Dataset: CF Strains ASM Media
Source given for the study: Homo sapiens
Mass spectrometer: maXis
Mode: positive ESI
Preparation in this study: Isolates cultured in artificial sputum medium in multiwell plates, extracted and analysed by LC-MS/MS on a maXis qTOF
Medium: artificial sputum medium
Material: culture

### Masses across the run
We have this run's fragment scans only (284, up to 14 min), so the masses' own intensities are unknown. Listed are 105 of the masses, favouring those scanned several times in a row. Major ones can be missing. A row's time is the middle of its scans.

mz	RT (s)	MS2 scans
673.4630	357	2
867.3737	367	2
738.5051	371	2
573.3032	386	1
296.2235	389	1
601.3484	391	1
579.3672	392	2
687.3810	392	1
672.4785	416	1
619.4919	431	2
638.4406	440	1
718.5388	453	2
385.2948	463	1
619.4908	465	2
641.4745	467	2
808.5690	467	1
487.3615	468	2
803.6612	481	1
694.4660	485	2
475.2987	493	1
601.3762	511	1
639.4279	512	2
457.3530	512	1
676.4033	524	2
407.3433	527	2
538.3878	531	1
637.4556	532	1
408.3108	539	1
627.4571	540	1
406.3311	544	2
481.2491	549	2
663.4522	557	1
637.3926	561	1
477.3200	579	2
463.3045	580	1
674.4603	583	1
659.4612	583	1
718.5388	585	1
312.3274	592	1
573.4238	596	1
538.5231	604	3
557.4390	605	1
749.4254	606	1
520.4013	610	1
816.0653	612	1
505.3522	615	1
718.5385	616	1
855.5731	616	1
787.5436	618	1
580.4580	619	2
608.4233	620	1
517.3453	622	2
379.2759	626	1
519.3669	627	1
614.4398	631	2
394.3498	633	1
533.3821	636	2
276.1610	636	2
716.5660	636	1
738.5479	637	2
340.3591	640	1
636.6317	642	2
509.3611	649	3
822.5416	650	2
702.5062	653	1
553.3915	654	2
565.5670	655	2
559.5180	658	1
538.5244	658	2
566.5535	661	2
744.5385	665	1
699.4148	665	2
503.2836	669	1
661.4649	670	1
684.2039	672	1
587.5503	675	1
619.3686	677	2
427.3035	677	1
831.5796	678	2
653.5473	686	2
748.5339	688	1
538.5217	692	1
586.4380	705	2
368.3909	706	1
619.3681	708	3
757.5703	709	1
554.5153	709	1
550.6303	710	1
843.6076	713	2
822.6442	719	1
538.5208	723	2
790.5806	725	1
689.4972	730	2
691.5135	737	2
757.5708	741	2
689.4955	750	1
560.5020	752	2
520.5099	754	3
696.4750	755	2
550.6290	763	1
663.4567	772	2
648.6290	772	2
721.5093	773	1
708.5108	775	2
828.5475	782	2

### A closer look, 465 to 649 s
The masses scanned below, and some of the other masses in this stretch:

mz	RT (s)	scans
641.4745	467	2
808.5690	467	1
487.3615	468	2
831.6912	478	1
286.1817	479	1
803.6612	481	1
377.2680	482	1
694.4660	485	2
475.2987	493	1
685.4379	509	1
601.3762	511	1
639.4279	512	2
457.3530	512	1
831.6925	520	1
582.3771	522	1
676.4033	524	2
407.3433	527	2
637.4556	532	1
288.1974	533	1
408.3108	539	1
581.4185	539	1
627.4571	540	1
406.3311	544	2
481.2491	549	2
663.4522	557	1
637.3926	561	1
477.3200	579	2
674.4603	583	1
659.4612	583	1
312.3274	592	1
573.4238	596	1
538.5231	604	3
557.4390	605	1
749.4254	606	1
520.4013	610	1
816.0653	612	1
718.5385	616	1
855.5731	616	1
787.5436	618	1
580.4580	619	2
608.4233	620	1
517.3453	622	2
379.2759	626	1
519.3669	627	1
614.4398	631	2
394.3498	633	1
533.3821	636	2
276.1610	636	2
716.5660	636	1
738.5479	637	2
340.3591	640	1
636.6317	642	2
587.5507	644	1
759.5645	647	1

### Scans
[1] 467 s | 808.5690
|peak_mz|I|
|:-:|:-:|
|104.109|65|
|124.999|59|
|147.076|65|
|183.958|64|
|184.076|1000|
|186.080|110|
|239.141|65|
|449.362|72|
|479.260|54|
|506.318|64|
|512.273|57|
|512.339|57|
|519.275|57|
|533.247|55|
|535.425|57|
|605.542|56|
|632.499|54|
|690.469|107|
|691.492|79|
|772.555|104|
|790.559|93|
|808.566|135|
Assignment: C42H83NO11P+; most likely C42H82NO11P as [M+H]+. No structure assigned.
Chance of each structure:
0.44 CCCCCCCCCCCCCCCC(=O)OCC(COP(=O)([O-])OCC[N+](C)(C)C)OC(=O)CCCCCCCC1OOC(CCCCCCCC)O1 as [M+H]+
0.05 CCCCCCCCCCCCCCCC(=O)OCC(COP(=O)(O)OCC[N+](C)(C)C)OC(=O)CCCCCCCC1OOOC1CCCCCCCC as [M]+
0.51 other
Annotated peaks:
808.566 C42H83NO11P+ (precursor)
790.559 C42H81NO10P+ loss of H2O
691.492 C37H72O9P+
690.469 C36H69NO9P+
632.499 C35H71NO6P+
479.260 C19H44O11P+
449.362 C28H49O4+
239.141 C10H24O4P+
184.076 C12H10NO+
124.999 C2H6O4P+

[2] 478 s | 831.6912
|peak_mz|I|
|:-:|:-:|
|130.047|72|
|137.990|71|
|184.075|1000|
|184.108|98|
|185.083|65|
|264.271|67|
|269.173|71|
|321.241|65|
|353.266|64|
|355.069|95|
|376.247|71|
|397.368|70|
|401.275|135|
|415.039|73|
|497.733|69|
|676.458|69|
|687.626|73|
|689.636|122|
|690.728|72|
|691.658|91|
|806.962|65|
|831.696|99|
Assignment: C47H96N2O7P+; most likely C47H95N2O7P as [M+H]+. No structure assigned.
Annotated peaks:
831.696 C47H96N2O7P+ (precursor)
401.275 C17H42N2O6P+
376.247 C22H34NO4+
321.241 C20H33O3+
269.173 C15H25O4+
264.271 C18H34N+
184.075 C12H10NO+

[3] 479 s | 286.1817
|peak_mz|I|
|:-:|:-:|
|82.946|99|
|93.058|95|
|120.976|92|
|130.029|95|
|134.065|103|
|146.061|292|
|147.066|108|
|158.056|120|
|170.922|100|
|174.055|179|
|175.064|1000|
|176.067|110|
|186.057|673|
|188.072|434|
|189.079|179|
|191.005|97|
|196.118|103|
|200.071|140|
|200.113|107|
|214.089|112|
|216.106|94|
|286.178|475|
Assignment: C18H24NO2+; most likely C18H23NO2 as [M+H]+. No structure assigned. This scan alone may not settle the call.
Chance of each structure for C18H23NO2 [M+H]+:
0.16 1-hydroxy-2-(non-1-en-1-yl)quinolin-4-one, CCCCCCCC=Cc1cc(=O)c2ccccc2n1O
0.84 other
Annotated peaks:
286.178 C18H24NO2+ (precursor)
200.071 C12H10NO2+ loss of C6H14
188.072 C11H10NO2+ loss of C7H14
174.055 C10H8NO2+
146.061 C9H8NO+

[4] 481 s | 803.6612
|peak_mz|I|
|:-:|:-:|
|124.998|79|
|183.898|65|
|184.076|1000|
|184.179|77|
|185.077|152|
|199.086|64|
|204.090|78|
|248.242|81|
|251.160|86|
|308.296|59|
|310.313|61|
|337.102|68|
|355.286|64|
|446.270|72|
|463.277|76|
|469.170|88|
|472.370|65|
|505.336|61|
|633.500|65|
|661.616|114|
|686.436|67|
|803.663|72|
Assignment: Tentative composition C45H92N2O7P+.
Annotated peaks:
803.663 C45H92N2O7P+ (precursor)
633.500 C34H70N2O6P+
310.313 C20H40NO+
308.296 C20H38NO+
184.076 C12H10NO+
124.998 C4HN2O3+

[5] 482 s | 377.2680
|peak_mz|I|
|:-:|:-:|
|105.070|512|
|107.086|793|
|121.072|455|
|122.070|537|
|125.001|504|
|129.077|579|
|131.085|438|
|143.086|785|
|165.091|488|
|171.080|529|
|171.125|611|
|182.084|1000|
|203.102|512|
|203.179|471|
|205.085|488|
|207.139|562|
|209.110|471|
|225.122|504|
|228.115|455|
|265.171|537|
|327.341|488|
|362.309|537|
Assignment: Tentative composition C23H37O4+. Some main peaks are unassigned, so the spectrum may be mixed.

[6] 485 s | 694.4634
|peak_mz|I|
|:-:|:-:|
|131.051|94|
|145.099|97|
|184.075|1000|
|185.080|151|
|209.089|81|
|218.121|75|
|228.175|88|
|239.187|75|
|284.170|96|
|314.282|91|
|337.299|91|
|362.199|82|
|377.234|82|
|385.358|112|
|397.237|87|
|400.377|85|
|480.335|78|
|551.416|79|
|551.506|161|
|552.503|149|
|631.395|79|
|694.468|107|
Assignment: A weak lead: PS 29:0, C35H68NO10P, [M+H]+.
Annotated peaks:
694.468 C35H69NO10P+ (precursor)
631.395 C33H60O9P+
552.503 C34H66NO4+
400.377 C24H50NO3+
397.237 C18H38O7P+
377.234 C22H33O5+
362.199 C20H28NO5+
284.170 C11H26NO7+
228.175 C16H22N+

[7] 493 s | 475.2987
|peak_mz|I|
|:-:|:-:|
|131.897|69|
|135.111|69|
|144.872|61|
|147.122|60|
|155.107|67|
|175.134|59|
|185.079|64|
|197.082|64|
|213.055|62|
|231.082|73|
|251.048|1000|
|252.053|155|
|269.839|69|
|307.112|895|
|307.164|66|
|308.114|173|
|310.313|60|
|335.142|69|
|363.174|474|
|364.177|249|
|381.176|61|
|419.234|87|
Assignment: Tentatively bis(2,4-ditert-butylphenyl) hydrogen phosphate, CC(C)(C)c1ccc(OP(=O)(O)Oc2ccc(C(C)(C)C)cc2C(C)(C)C)c(C(C)(C)C)c1 (C28H43O4P, [M+H]+). Class: Organic phosphoric acids and derivatives.
Chance of each structure for C28H43O4P [M+H]+:
0.65 bis(2,4-ditert-butylphenyl) hydrogen phosphate, CC(C)(C)c1ccc(OP(=O)(O)Oc2ccc(C(C)(C)C)cc2C(C)(C)C)c(C(C)(C)C)c1
0.35 other
Annotated peaks:
419.234 C24H36O4P+ loss of C4H8
363.174 C20H28O4P+
335.142 C18H24O4P+
307.112 C16H20O4P+
231.082 C17H11O+

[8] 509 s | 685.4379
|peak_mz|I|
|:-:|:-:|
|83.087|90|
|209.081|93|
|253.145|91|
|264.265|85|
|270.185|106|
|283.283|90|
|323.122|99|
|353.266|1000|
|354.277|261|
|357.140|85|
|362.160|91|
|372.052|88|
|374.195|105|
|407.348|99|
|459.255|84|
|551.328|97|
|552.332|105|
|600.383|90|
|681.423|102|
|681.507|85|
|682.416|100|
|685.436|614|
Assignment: Tentative composition C42H63NaO4P+. Another ion of the same compound would help confirm this.

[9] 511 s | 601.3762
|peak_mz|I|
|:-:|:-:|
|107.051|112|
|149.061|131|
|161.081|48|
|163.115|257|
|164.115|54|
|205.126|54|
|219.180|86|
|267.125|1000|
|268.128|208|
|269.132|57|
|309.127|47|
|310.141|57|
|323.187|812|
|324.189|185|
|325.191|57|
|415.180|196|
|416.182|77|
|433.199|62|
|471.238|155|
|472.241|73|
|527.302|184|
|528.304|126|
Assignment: C35H53O8+; most likely C35H52O8 as [M+H]+. No structure assigned.
Chance of each structure for C35H52O8 [M+H]+:
0.12 CC(C)(C)c1cc(CCC(=O)OCC(CO)(CO)COC(=O)CCc2cc(C(C)(C)C)c(O)c(C(C)(C)C)c2)ccc1O (in silico)
0.88 other
Annotated peaks:
527.302 C31H43O7+ loss of C4H10O
471.238 C27H35O7+
323.187 C18H27O5+
309.127 C23H17O+
267.125 C14H19O5+
161.081 C7H13O4+
149.061 C9H9O2+
107.051 C7H7O+

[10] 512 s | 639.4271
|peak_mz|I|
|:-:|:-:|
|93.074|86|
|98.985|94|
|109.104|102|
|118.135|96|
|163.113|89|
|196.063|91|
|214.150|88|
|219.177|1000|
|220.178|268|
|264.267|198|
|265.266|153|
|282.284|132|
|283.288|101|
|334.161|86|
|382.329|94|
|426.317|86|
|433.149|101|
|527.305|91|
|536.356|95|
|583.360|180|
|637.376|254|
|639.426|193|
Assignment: Tentative composition C39H59O7+. Another ion of the same compound would help confirm this. Some main peaks are unassigned, so the spectrum may be mixed.

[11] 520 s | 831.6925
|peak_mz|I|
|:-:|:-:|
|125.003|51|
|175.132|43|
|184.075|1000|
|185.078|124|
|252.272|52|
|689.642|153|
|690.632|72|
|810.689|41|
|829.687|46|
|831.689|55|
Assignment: Tentative composition C47H96N2O7P+.
Annotated peaks:
175.132 C9H19O3+

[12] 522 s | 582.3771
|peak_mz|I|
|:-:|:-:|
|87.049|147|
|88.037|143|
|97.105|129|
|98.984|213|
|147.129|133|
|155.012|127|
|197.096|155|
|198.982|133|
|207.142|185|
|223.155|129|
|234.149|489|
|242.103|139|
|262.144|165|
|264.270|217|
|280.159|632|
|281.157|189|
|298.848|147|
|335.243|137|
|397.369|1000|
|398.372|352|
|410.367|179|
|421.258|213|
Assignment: A weak lead: PS O-22:0, C28H56NO9P, [M+H]+.
Annotated peaks:
397.369 C25H49O3+
335.243 C17H35O6+
264.270 C18H34N+
262.144 C15H20NO3+
242.103 C11H16NO5+
234.149 C14H20NO2+
223.155 C10H23O5+
197.096 C14H13O+
98.984 H4O4P+

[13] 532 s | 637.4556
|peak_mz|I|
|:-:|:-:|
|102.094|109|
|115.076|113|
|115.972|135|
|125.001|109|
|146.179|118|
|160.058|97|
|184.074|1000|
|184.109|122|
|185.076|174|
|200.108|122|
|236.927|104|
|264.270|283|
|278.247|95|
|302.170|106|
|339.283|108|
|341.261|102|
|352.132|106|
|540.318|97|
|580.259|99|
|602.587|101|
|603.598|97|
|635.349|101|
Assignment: A weak lead: PC 24:1, C32H62NO8P, [M+NH4]+.
Annotated peaks:
278.247 C18H32NO+
264.270 C18H34N+
200.108 C13H14NO+
184.109 C6H19NO3P+
125.001 C2H6O4P+
115.076 C6H11O2+

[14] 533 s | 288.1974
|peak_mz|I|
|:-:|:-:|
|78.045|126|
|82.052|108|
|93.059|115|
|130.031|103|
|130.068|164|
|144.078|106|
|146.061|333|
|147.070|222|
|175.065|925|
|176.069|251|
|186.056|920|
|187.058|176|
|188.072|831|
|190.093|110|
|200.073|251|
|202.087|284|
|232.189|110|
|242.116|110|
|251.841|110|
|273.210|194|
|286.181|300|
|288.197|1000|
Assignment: Tentative composition C18H26NO2+. Some main peaks are unassigned, so the spectrum may be mixed.

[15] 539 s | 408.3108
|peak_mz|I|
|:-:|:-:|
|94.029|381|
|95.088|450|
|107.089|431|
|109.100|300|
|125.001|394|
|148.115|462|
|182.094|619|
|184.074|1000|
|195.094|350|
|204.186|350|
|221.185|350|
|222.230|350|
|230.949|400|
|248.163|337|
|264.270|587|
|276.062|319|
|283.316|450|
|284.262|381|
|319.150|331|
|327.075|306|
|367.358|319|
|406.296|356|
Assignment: Tentative formulas, best first: C24H42NO4+ 0.18. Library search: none.

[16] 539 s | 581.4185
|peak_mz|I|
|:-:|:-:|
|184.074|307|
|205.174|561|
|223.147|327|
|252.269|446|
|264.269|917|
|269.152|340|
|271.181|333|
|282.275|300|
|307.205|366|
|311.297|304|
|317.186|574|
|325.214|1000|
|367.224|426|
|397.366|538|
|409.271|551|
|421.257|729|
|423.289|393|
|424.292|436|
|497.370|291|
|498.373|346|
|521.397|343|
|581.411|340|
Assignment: Losses from the precursor: C2H4O2 to 521.397. No confident formula. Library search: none.

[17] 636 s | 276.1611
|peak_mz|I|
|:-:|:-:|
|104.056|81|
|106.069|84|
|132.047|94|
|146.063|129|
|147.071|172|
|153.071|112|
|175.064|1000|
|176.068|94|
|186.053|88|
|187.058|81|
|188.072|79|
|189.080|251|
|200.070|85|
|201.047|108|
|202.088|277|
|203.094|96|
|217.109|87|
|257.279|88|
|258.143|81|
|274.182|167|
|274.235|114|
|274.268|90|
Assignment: Tentative composition C16H22NO3+.
Annotated peaks:
202.088 C12H12NO2+ loss of C4H10O
188.072 C11H10NO2+ loss of C5H12O

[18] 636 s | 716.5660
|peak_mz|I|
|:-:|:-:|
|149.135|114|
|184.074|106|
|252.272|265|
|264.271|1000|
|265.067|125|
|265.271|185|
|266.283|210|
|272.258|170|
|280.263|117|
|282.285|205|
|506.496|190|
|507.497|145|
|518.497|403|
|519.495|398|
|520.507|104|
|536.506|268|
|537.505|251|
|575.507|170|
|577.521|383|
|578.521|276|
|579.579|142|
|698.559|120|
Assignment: Ion formula C40H78NO9+; adduct and structure open.
Annotated peaks:
698.559 C40H76NO8+ loss of H2O
577.521 C37H69O4+
575.507 C37H67O4+
537.505 C38H65O+
536.506 C34H66NO3+
520.507 C34H66NO2+
519.495 C38H63+
518.497 C34H64NO2+
507.497 C37H63+
506.496 C33H64NO2+
280.263 C18H34NO+
272.258 C16H34NO2+
266.283 C18H36N+

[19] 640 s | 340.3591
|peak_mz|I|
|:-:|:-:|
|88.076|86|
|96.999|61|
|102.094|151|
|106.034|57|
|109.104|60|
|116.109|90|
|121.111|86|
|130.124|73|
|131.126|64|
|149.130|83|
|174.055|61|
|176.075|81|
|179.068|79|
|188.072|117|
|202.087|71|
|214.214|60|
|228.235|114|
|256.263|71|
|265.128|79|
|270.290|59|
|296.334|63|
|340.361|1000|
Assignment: Tentative composition C22H46NO+. This scan alone may not settle the call.

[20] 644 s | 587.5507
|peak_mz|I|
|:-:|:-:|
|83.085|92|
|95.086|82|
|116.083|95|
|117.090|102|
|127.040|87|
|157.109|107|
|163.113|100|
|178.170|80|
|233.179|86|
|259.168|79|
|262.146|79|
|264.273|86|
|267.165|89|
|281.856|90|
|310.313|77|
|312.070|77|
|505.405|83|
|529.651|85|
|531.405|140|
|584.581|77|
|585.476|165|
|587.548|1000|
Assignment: Tentative composition C36H72N2NaO2+. Another ion of the same compound would help confirm this.

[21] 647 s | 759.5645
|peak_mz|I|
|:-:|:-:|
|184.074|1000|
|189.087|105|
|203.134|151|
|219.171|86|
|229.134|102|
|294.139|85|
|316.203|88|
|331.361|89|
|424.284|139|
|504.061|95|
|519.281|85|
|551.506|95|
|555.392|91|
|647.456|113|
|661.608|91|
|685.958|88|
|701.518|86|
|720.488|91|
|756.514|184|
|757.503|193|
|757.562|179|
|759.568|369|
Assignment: Tentative composition C41H80N2O8P+.
Annotated peaks:
519.281 C24H44N2O8P+
424.284 C20H43NO6P+
316.203 C16H31NO3P+
219.171 C10H23N2O3+
189.087 C7H13N2O4+
184.074 C5H15NO4P+

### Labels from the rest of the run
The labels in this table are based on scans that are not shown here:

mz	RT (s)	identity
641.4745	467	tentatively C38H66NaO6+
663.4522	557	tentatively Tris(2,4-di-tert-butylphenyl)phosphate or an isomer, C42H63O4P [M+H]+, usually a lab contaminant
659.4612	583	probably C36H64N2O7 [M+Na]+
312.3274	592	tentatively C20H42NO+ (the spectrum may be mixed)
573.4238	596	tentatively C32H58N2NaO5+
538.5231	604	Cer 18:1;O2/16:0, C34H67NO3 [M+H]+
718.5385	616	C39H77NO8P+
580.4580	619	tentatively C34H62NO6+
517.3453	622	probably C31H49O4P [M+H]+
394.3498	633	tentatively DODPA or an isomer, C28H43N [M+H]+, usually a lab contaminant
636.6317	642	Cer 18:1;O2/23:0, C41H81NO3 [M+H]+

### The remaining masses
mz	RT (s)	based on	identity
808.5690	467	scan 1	probably C42H82NO11P [M+H]+
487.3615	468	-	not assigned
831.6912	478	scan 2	probably C47H95N2O7P [M+H]+
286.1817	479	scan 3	probably C18H23NO2 [M+H]+
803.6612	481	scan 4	tentatively C45H92N2O7P+
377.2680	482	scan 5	tentatively C23H37O4+ (the spectrum may be mixed)
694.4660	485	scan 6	tentatively PS 29:0, C35H68NO10P [M+H]+
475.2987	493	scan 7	tentatively bis(2,4-ditert-butylphenyl) hydrogen phosphate, C28H43O4P [M+H]+, usually a lab contaminant
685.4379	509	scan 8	tentatively C42H63NaO4P+
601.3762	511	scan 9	probably C35H52O8 [M+H]+
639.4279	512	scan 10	tentatively C39H59O7+ (the spectrum may be mixed)
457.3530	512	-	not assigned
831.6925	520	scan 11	tentatively C47H96N2O7P+
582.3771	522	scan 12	tentatively PS O-22:0, C28H56NO9P [M+H]+
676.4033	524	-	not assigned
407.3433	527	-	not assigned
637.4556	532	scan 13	tentatively PC 24:1, C32H62NO8P [M+NH4]+
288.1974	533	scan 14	tentatively C18H26NO2+ (the spectrum may be mixed)
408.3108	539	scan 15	not assigned
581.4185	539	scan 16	not assigned
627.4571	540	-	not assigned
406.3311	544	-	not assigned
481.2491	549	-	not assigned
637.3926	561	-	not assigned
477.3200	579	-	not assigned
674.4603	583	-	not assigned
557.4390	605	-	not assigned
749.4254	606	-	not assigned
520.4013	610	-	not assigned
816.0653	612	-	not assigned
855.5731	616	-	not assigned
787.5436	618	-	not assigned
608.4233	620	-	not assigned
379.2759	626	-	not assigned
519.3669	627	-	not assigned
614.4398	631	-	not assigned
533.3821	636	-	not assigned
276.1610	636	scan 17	tentatively C16H22NO3+
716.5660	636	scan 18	C40H78NO9+
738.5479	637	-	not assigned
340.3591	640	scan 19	tentatively C22H46NO+
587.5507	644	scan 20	tentatively C36H72N2NaO2+
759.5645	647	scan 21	tentatively C41H80N2O8P+